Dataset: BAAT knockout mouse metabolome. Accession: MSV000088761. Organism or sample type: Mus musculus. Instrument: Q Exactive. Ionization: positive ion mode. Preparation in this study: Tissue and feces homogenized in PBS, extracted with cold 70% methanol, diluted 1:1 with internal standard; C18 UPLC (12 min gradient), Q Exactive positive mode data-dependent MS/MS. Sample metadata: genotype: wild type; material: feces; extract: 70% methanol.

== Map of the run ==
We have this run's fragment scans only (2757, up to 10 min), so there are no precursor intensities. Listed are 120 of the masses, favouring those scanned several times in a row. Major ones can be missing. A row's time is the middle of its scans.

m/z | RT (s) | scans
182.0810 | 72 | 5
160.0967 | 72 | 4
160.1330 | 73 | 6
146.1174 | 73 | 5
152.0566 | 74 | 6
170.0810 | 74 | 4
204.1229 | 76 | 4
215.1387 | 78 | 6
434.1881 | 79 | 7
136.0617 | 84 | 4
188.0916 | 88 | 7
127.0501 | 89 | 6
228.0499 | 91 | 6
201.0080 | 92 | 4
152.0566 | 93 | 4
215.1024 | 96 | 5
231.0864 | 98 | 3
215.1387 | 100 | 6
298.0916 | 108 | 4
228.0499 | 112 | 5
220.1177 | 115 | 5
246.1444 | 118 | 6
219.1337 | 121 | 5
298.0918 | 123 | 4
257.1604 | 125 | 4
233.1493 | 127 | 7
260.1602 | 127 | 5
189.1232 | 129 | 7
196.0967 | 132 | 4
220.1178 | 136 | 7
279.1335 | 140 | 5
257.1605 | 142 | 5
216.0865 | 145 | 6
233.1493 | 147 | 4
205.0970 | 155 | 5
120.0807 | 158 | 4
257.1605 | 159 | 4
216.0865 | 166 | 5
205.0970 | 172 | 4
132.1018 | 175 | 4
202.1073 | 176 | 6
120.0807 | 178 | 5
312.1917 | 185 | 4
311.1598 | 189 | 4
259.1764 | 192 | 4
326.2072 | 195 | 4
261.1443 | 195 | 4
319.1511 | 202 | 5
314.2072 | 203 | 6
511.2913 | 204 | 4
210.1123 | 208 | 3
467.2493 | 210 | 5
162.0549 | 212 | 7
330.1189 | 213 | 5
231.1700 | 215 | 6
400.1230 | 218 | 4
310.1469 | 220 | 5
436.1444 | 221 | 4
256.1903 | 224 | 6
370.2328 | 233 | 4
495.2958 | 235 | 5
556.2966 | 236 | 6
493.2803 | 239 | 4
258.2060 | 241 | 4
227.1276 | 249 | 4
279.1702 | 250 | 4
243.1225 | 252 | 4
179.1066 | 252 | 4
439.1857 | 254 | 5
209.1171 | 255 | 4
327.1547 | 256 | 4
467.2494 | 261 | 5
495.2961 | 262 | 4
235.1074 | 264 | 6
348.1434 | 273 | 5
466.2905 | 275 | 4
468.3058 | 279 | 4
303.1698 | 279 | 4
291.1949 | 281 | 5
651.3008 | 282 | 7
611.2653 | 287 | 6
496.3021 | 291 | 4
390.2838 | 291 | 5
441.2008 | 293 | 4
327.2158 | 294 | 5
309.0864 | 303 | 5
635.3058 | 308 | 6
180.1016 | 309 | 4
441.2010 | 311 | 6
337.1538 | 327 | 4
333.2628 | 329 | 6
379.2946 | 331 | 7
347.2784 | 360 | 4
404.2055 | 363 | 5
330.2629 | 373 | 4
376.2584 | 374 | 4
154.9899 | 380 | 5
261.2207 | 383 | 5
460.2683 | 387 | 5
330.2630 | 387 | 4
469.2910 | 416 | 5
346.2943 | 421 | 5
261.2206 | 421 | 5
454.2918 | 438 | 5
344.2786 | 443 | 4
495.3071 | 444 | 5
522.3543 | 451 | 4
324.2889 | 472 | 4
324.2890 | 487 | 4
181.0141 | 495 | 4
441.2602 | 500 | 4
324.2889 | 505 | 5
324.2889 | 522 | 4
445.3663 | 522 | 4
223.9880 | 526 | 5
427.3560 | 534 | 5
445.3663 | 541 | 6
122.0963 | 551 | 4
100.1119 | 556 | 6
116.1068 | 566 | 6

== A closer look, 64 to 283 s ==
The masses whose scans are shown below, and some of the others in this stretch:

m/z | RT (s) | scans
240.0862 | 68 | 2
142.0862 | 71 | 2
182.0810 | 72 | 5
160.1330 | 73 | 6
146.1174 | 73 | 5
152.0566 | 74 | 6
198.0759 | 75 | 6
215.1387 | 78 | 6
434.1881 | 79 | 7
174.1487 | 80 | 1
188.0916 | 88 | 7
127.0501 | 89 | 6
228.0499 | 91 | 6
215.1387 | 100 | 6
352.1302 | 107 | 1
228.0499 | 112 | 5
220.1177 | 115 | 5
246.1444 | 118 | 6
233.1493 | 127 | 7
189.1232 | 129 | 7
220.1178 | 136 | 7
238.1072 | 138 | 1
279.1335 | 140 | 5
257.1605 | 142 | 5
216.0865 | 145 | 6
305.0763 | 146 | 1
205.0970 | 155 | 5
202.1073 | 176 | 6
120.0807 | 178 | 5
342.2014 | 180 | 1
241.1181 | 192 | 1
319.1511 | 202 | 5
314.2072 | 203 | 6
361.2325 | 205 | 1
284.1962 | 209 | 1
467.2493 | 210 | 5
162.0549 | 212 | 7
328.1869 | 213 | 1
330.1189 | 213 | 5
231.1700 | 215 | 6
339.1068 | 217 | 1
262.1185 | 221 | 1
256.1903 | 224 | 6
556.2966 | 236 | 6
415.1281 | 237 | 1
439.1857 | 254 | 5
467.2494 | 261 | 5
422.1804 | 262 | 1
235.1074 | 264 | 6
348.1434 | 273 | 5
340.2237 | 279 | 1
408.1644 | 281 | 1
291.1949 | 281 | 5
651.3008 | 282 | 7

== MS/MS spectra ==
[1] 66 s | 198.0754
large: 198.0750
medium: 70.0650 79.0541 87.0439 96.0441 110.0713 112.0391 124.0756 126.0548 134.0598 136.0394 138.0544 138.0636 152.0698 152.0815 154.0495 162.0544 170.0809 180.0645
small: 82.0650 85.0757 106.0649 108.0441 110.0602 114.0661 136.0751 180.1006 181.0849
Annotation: The ion is C9H12NO4+. Estimated probability 0.99.
Annotated peaks:
  70.0650 C4H8N+
  79.0541 C6H7+
  82.0650 C5H8N+
  87.0439 C4H7O2+
  96.0441 C5H6NO+
  106.0649 C7H8N+
  108.0441 C6H6NO+
  110.0602 C6H8NO+
  112.0391 C5H6NO2+
  124.0756 C7H10NO+
  126.0548 C6H8NO2+
  134.0598 C8H8NO+
  136.0394 C7H6NO2+
  136.0751 C8H10NO+
  138.0544 C7H8NO2+
  152.0698 C8H10NO2+
  154.0495 C7H8NO3+
  162.0544 C9H8NO2+
  170.0809 C8H12NO3+
  180.0645 C9H10NO3+
  198.0750 C9H12NO4+ (precursor)

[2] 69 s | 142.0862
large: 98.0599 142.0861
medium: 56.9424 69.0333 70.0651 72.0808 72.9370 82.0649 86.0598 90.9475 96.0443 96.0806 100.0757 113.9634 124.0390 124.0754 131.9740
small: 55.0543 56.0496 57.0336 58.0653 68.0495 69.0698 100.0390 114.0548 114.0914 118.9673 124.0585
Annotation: The ion is C7H12NO2+. Estimated probability 0.96.
Annotated peaks:
  55.0543 C4H7+
  57.0336 C3H5O+
  68.0495 C4H6N+
  69.0333 C4H5O+
  69.0698 C5H9+
  70.0651 C4H8N+
  72.0808 C4H10N+
  82.0649 C5H8N+
  86.0598 C4H8NO+
  96.0443 C5H6NO+
  96.0806 C6H10N+
  98.0599 C5H8NO+
  100.0390 C4H6NO2+
  100.0757 C5H10NO+
  114.0548 C5H8NO2+
  114.0914 C6H12NO+
  124.0754 C7H10NO+
  142.0861 C7H12NO2+ (precursor)

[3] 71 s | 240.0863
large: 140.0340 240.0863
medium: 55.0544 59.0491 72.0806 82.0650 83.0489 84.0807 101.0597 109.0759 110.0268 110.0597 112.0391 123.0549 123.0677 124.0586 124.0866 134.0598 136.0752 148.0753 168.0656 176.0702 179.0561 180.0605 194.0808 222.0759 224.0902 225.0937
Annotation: C11H14NO5+; most likely C11H13NO5 as [M+H]+. No structure assigned. Estimated probability 0.89.
Annotated peaks:
  55.0544 C4H7+
  59.0491 C3H7O+
  72.0806 C4H10N+
  82.0650 C5H8N+
  83.0489 C5H7O+
  84.0807 C5H10N+
  101.0597 C5H9O2+
  110.0597 C6H8NO+
  112.0391 C5H6NO2+
  134.0598 C8H8NO+
  136.0752 C8H10NO+
  140.0340 C6H6NO3+
  148.0753 C9H10NO+
  168.0656 C8H10NO3+
  176.0702 C10H10NO2+
  194.0808 C10H12NO3+
  222.0759 C11H12NO4+
  240.0863 C11H14NO5+ (precursor)

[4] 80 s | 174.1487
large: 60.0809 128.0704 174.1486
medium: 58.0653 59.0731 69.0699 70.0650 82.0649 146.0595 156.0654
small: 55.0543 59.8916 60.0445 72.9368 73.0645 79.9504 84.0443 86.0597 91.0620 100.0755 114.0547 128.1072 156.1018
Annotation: The ion is C9H20NO2+. Estimated probability 0.98.
Annotated peaks:
  55.0543 C4H7+
  58.0653 C3H8N+
  60.0809 C3H10N+
  69.0699 C5H9+
  70.0650 C4H8N+
  73.0645 C4H9O+
  82.0649 C5H8N+
  84.0443 C4H6NO+
  86.0597 C4H8NO+
  100.0755 C5H10NO+
  128.1072 C7H14NO+
  174.1486 C9H20NO2+ (precursor)

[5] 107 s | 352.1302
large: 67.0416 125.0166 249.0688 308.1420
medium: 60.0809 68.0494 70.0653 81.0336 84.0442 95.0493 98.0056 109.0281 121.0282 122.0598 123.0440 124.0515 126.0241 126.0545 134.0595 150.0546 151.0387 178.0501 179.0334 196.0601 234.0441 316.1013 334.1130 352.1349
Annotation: Tentative composition C16H22N3O4S+. Estimated probability 0.59.
Annotated peaks:
  60.0809 C3H10N+
  68.0494 C4H6N+
  70.0653 C4H8N+
  81.0336 C5H5O+
  84.0442 C4H6NO+
  95.0493 C6H7O+
  98.0056 C4H4NS+
  109.0281 C6H5O2+
  121.0282 C7H5O2+
  122.0598 C7H8NO+
  123.0440 C7H7O2+
  125.0166 C5H5N2S+
  126.0241 C5H6N2S+•
  126.0545 C6H8NO2+
  134.0595 C8H8NO+
  150.0546 C8H8NO2+
  151.0387 C8H7O3+
  178.0501 C9H8NO3+
  179.0334 C9H7O4+
  196.0601 C9H10NO4+
  249.0688 C12H13N2O2S+
  308.1420 C15H22N3O2S+
  352.1349 C16H22N3O4S+ (precursor)

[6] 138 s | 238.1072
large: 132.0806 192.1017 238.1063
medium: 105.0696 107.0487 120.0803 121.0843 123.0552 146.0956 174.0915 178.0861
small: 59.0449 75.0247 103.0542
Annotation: C12H16NO4+; most likely C12H15NO4 as [M+H]+. No structure assigned. Estimated probability 0.95.
Chance of each structure for C12H15NO4 [M+H]+:
  2-[(2-methoxyacetyl)amino]-3-phenylpropanoic acid, COCC(=O)NC(Cc1ccccc1)C(=O)O (0.10)
  2-(2-carboxyethylamino)-3-phenylpropanoic acid, O=C(O)CCNC(Cc1ccccc1)C(=O)O (in silico) (0.05)
  not listed (0.85)
Annotated peaks:
  103.0542 C8H7+
  105.0696 C8H9+
  107.0487 C7H7O+
  120.0803 C8H10N+
  132.0806 C9H10N+
  146.0956 C10H12N+
  174.0915 C11H12NO+
  178.0861 C10H12NO2+
  192.1017 C11H14NO2+
  238.1063 C12H16NO4+ (precursor)

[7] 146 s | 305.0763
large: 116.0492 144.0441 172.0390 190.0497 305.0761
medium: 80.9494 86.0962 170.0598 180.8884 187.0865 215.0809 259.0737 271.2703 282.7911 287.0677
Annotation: C14H13N2O6+; most likely C14H12N2O6 as [M+H]+. No structure assigned. Estimated probability 0.96. Class: Carboxylic acids and derivatives.
Chance of each structure for C14H12N2O6 [M+H]+:
  2-(2-oxo-1,2-dihydroquinoline-4-carboxamido)succinic acid, O=C(O)CC(NC(=O)c1cc(O)nc2ccccc12)C(=O)O (0.16)
  not listed (0.84)
Annotated peaks:
  116.0492 C8H6N+
  144.0441 C9H6NO+
  170.0598 C11H8NO+
  172.0390 C10H6NO2+
  187.0865 C11H11N2O+
  190.0497 C10H8NO3+
  215.0809 C12H11N2O2+
  305.0761 C14H13N2O6+ (precursor)

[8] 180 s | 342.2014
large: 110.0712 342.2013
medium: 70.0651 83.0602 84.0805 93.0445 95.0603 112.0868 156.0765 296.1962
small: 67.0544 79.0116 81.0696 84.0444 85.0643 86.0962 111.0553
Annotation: C16H28N3O5+; most likely C16H27N3O5 as [M+H]+. No structure assigned. Estimated probability 0.88. Class: Carboxylic acids and derivatives.
Chance of each structure for C16H27N3O5 [M+H]+:
  O=C(CC(O)CCCCCCCO)NC(Cc1cnc[nH]1)C(=O)O (in silico) (0.16)
  not listed (0.84)
Annotated peaks:
  70.0651 C4H8N+
  83.0602 C4H7N2+
  84.0805 C5H10N+
  93.0445 C5H5N2+
  95.0603 C5H7N2+
  110.0712 C5H8N3+
  112.0868 C5H10N3+
  156.0765 C6H10N3O2+
  296.1962 C15H26N3O3+
  342.2013 C16H28N3O5+ (precursor)

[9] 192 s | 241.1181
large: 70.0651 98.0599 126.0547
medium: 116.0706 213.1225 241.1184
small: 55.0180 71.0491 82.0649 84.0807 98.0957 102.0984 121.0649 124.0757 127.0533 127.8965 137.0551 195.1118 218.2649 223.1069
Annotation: C11H17N2O4+; most likely C11H16N2O4 as [M+H]+. No structure assigned. Estimated probability 0.84. Class: Carboxylic acids and derivatives.
Chance of each structure for C11H16N2O4 [M+H]+:
  O=CN1CCCC1C(=O)N1CCCC1C(=O)O (in silico) (0.17)
  O=C(O)C1CCCN1C(=O)CN1CCCC1=O (0.03)
  not listed (0.80)
Annotated peaks:
  70.0651 C4H8N+
  82.0649 C5H8N+
  98.0599 C5H8NO+
  116.0706 C5H10NO2+
  126.0547 C6H8NO2+
  195.1118 C10H15N2O2+
  213.1225 C10H17N2O3+
  223.1069 C11H15N2O3+
  241.1184 C11H17N2O4+ (precursor)

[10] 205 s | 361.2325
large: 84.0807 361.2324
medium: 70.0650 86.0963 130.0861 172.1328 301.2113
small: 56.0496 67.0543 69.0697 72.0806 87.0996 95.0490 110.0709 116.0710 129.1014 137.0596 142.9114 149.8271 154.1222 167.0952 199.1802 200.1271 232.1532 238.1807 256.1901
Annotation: C17H33N2O6+; most likely C17H32N2O6 as [M+H]+. No structure assigned. Estimated probability 0.91. Class: Carboxylic acids and derivatives.
Annotated peaks:
  70.0650 C4H8N+
  84.0807 C5H10N+
  86.0963 C5H12N+
  130.0861 C6H12NO2+
  172.1328 C9H18NO2+
  256.1901 C14H26NO3+
  301.2113 C15H29N2O4+
  361.2324 C17H33N2O6+ (precursor)

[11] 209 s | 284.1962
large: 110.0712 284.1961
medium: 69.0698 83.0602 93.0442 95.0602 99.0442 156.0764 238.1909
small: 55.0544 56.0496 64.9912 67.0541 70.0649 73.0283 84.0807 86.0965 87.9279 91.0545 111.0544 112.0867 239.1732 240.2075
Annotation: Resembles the [M+H]+ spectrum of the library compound (CCCCCCCCC(=O)NC(Cc1c[nH]cn1)C(=O)O, m/z 296.1969); the precursor differs by -C. So [M+H]+ of C14H25N3O3. The scaffold is a hypothesis.
Annotated peaks:
  55.0544 C4H7+
  56.0496 C3H6N+
  69.0698 C5H9+
  70.0649 C4H8N+
  83.0602 C4H7N2+
  84.0807 C5H10N+
  86.0965 C5H12N+
  93.0442 C5H5N2+
  95.0602 C5H7N2+
  110.0712 C5H8N3+
  111.0544 C5H7N2O+
  112.0867 C5H10N3+
  156.0764 C6H10N3O2+
  238.1909 C13H24N3O+
  240.2075 C13H26N3O+
  284.1961 C14H26N3O3+ (precursor)

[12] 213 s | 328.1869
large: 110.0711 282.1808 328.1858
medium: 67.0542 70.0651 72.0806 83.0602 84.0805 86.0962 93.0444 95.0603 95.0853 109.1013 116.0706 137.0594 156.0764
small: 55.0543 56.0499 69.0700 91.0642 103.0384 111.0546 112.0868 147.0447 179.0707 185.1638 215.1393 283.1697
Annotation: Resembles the [M+H]+ spectrum of a known compound (CCCCCCCCC(=O)NC(Cc1c[nH]cn1)C(=O)O, m/z 296.1969); the precursor differs by +O2. Formula C15H25N3O5, [M+H]+. The formula is firmer than the structure.
Annotated peaks:
  55.0543 C4H7+
  56.0499 C3H6N+
  70.0651 C4H8N+
  72.0806 C4H10N+
  83.0602 C4H7N2+
  84.0805 C5H10N+
  86.0962 C5H12N+
  93.0444 C5H5N2+
  95.0603 C5H7N2+
  103.0384 C4H7O3+
  110.0711 C5H8N3+
  111.0546 C5H7N2O+
  112.0868 C5H10N3+
  116.0706 C5H10NO2+
  156.0764 C6H10N3O2+
  282.1808 C14H24N3O3+
  328.1858 C15H26N3O5+ (precursor)

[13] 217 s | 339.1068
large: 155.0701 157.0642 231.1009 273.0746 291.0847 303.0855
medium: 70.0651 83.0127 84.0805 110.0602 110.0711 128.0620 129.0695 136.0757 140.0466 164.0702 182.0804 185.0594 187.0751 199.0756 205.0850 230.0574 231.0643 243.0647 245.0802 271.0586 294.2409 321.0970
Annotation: Best formula C16H18O8 as [M+H]+; not identified further.
Annotated peaks:
  83.0127 C4H3O2+
  128.0620 C10H8+•
  129.0695 C10H9+
  140.0466 C7H8O3+•
  155.0701 C8H11O3+
  157.0642 C11H9O+
  185.0594 C12H9O2+
  187.0751 C12H11O2+
  199.0756 C13H11O2+
  205.0850 C12H13O3+
  230.0574 C13H10O4+•
  231.0643 C13H11O4+
  231.1009 C14H15O3+
  243.0647 C14H11O4+
  245.0802 C14H13O4+
  271.0586 C15H11O5+
  273.0746 C15H13O5+
  291.0847 C15H15O6+
  303.0855 C16H15O6+
  321.0970 C16H17O7+

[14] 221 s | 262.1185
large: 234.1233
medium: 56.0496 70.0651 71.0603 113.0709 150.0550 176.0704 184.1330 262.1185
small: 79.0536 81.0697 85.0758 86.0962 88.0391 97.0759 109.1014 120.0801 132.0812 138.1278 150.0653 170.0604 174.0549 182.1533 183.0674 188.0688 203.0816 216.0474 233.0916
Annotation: C13H16N3O3+; most likely C13H15N3O3 as [M+H]+. No structure assigned. Estimated probability 0.97. Class: Azolidines.
Annotated peaks:
  56.0496 C3H6N+
  70.0651 C4H8N+
  71.0603 C3H7N2+
  85.0758 C4H9N2+
  97.0759 C5H9N2+
  113.0709 C5H9N2O+
  132.0812 C9H10N+
  150.0550 C8H8NO2+
  176.0704 C10H10NO2+
  233.0916 C12H13N2O3+
  234.1233 C12H16N3O2+
  262.1185 C13H16N3O3+ (precursor)

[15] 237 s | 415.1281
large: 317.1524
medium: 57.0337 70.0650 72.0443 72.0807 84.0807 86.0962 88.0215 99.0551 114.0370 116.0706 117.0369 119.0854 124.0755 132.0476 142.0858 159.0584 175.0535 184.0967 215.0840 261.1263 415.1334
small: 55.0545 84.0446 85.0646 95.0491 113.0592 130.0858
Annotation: [M+H]+ of C14H27N2O8PS, probably CCC(=O)SCCNC(=O)CCNC(=O)C(O)C(C)(C)COP(=O)(O)O. Estimated probability 0.77.
Chance of each structure for C14H27N2O8PS [M+H]+:
  CCC(=O)SCCNC(=O)CCNC(=O)C(O)C(C)(C)COP(=O)(O)O (0.77)
  not listed (0.23)
Annotated peaks:
  55.0545 C4H7+
  57.0337 C3H5O+
  70.0650 C4H8N+
  72.0443 C3H6NO+
  72.0807 C4H10N+
  84.0807 C5H10N+
  86.0962 C5H12N+
  88.0215 C3H6NS+
  99.0551 C4H7N2O+
  113.0592 C6H9O2+
  114.0370 C5H8NS+
  116.0706 C5H10NO2+
  117.0369 C5H9OS+ from *CCSC(=O)CC
  119.0854 C9H11+
  124.0755 C7H10NO+
  130.0858 C6H12NO2+
  132.0476 C5H10NOS+ from *NCCSC(=O)CC
  142.0858 C7H12NO2+
  159.0584 C6H11N2OS+
  184.0967 C9H14NO3+
  215.0840 C9H15N2O2S+
  261.1263 C11H21N2O3S+
  317.1524 C14H25N2O4S+ from *CC(C)(C)C(O)C(=O)NCCC(=O)NCCSC(=O)CC
  415.1334 C14H28N2O8PS+ (precursor)

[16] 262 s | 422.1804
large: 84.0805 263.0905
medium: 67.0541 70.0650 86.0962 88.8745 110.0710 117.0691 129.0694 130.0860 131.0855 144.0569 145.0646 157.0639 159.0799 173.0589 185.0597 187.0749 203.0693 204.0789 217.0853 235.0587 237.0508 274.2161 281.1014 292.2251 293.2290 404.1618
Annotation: Tentative composition C21H28NO8+. Estimated probability 0.52.
Annotated peaks:
  67.0541 C5H7+
  70.0650 C4H8N+
  84.0805 C5H10N+
  86.0962 C5H12N+
  117.0691 C9H9+
  129.0694 C10H9+
  130.0860 C6H12NO2+
  131.0855 C10H11+
  145.0646 C10H9O+
  157.0639 C11H9O+
  159.0799 C11H11O+
  173.0589 C11H9O2+
  185.0597 C12H9O2+
  187.0749 C12H11O2+
  203.0693 C12H11O3+
  217.0853 C13H13O3+
  263.0905 C14H15O5+
  281.1014 C14H17O6+

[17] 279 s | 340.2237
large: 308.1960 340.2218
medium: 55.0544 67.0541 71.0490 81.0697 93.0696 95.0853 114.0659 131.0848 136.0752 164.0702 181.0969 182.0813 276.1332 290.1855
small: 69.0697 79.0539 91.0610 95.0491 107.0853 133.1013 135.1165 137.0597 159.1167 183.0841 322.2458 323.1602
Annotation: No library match. No confident formula. Fragments with one fitting formula: 136.0752 C8H10NO+, 131.0848 C10H11+, 114.0659 C4H8N3O+, 95.0853 C7H11+, 93.0696 C7H9+, 81.0697 C6H9+, 71.0490 C4H7O+, 67.0541 C5H7+, 55.0544 C4H7+.

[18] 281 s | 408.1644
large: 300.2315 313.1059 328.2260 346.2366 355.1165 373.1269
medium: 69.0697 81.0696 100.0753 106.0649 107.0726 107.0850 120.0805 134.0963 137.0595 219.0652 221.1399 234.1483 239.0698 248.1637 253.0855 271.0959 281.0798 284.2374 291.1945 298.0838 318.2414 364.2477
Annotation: Tentative composition C20H26NO8+. Estimated probability 0.88.
Annotated peaks:
  69.0697 C5H9+
  81.0696 C6H9+
  107.0850 C8H11+
  137.0595 C8H9O2+
  219.0652 C12H11O4+
  221.1399 C13H19NO2+•
  234.1483 C14H20NO2+
  248.1637 C15H22NO2+
  271.0959 C16H15O4+
  281.0798 C17H13O4+
  313.1059 C18H17O5+
  355.1165 C20H19O6+
  373.1269 C20H21O7+

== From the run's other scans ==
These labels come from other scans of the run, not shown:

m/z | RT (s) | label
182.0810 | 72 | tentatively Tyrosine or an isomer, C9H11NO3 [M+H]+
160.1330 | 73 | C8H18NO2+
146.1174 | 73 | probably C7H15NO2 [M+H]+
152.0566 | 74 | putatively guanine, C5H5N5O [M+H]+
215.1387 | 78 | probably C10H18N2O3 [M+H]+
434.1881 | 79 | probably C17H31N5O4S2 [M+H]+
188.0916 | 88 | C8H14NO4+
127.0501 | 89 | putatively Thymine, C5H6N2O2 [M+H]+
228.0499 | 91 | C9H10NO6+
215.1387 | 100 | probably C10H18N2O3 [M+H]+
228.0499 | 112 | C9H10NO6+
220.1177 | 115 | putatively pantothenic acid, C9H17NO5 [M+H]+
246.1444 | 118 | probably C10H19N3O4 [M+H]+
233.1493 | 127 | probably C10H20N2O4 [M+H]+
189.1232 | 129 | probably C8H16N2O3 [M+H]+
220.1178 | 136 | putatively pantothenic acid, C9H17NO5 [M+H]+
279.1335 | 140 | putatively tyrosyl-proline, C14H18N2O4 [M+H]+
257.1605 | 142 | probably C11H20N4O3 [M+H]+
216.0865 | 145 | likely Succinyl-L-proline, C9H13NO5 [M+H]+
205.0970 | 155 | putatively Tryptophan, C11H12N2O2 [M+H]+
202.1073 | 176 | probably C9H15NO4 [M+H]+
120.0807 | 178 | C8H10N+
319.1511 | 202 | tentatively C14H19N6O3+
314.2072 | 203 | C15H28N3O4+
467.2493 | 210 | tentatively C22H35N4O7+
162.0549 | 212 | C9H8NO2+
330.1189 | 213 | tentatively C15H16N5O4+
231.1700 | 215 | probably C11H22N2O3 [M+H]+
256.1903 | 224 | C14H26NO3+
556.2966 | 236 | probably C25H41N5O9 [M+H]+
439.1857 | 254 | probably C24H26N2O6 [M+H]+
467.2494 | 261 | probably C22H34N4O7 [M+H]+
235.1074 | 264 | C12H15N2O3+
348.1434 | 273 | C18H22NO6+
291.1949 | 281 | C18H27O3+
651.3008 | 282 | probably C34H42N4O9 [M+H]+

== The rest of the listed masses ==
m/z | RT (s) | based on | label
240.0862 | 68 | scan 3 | probably C11H13NO5 [M+H]+
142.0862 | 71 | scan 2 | C7H12NO2+
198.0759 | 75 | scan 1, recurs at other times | C9H12NO4+ (perhaps background, or a peak's tail)
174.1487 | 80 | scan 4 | C9H20NO2+
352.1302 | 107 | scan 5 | tentatively C16H22N3O4S+
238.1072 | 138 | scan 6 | probably C12H15NO4 [M+H]+
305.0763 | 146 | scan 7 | probably C14H12N2O6 [M+H]+
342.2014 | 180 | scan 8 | probably C16H27N3O5 [M+H]+
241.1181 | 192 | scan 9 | probably C11H16N2O4 [M+H]+
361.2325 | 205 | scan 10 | probably C17H32N2O6 [M+H]+
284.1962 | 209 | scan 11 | probably C14H25N3O3 [M+H]+
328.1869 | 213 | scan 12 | probably C15H25N3O5 [M+H]+
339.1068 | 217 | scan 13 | probably C16H18O8 [M+H]+
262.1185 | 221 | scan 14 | probably C13H15N3O3 [M+H]+
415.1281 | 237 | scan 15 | likely CCC(=O)SCCNC(=O)CCNC(=O)C(O)C(C)(C)COP(=O)(O)O, C14H27N2O8PS [M+H]+
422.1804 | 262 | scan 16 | tentatively C21H28NO8+
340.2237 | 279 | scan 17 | no label
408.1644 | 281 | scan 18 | tentatively C20H26NO8+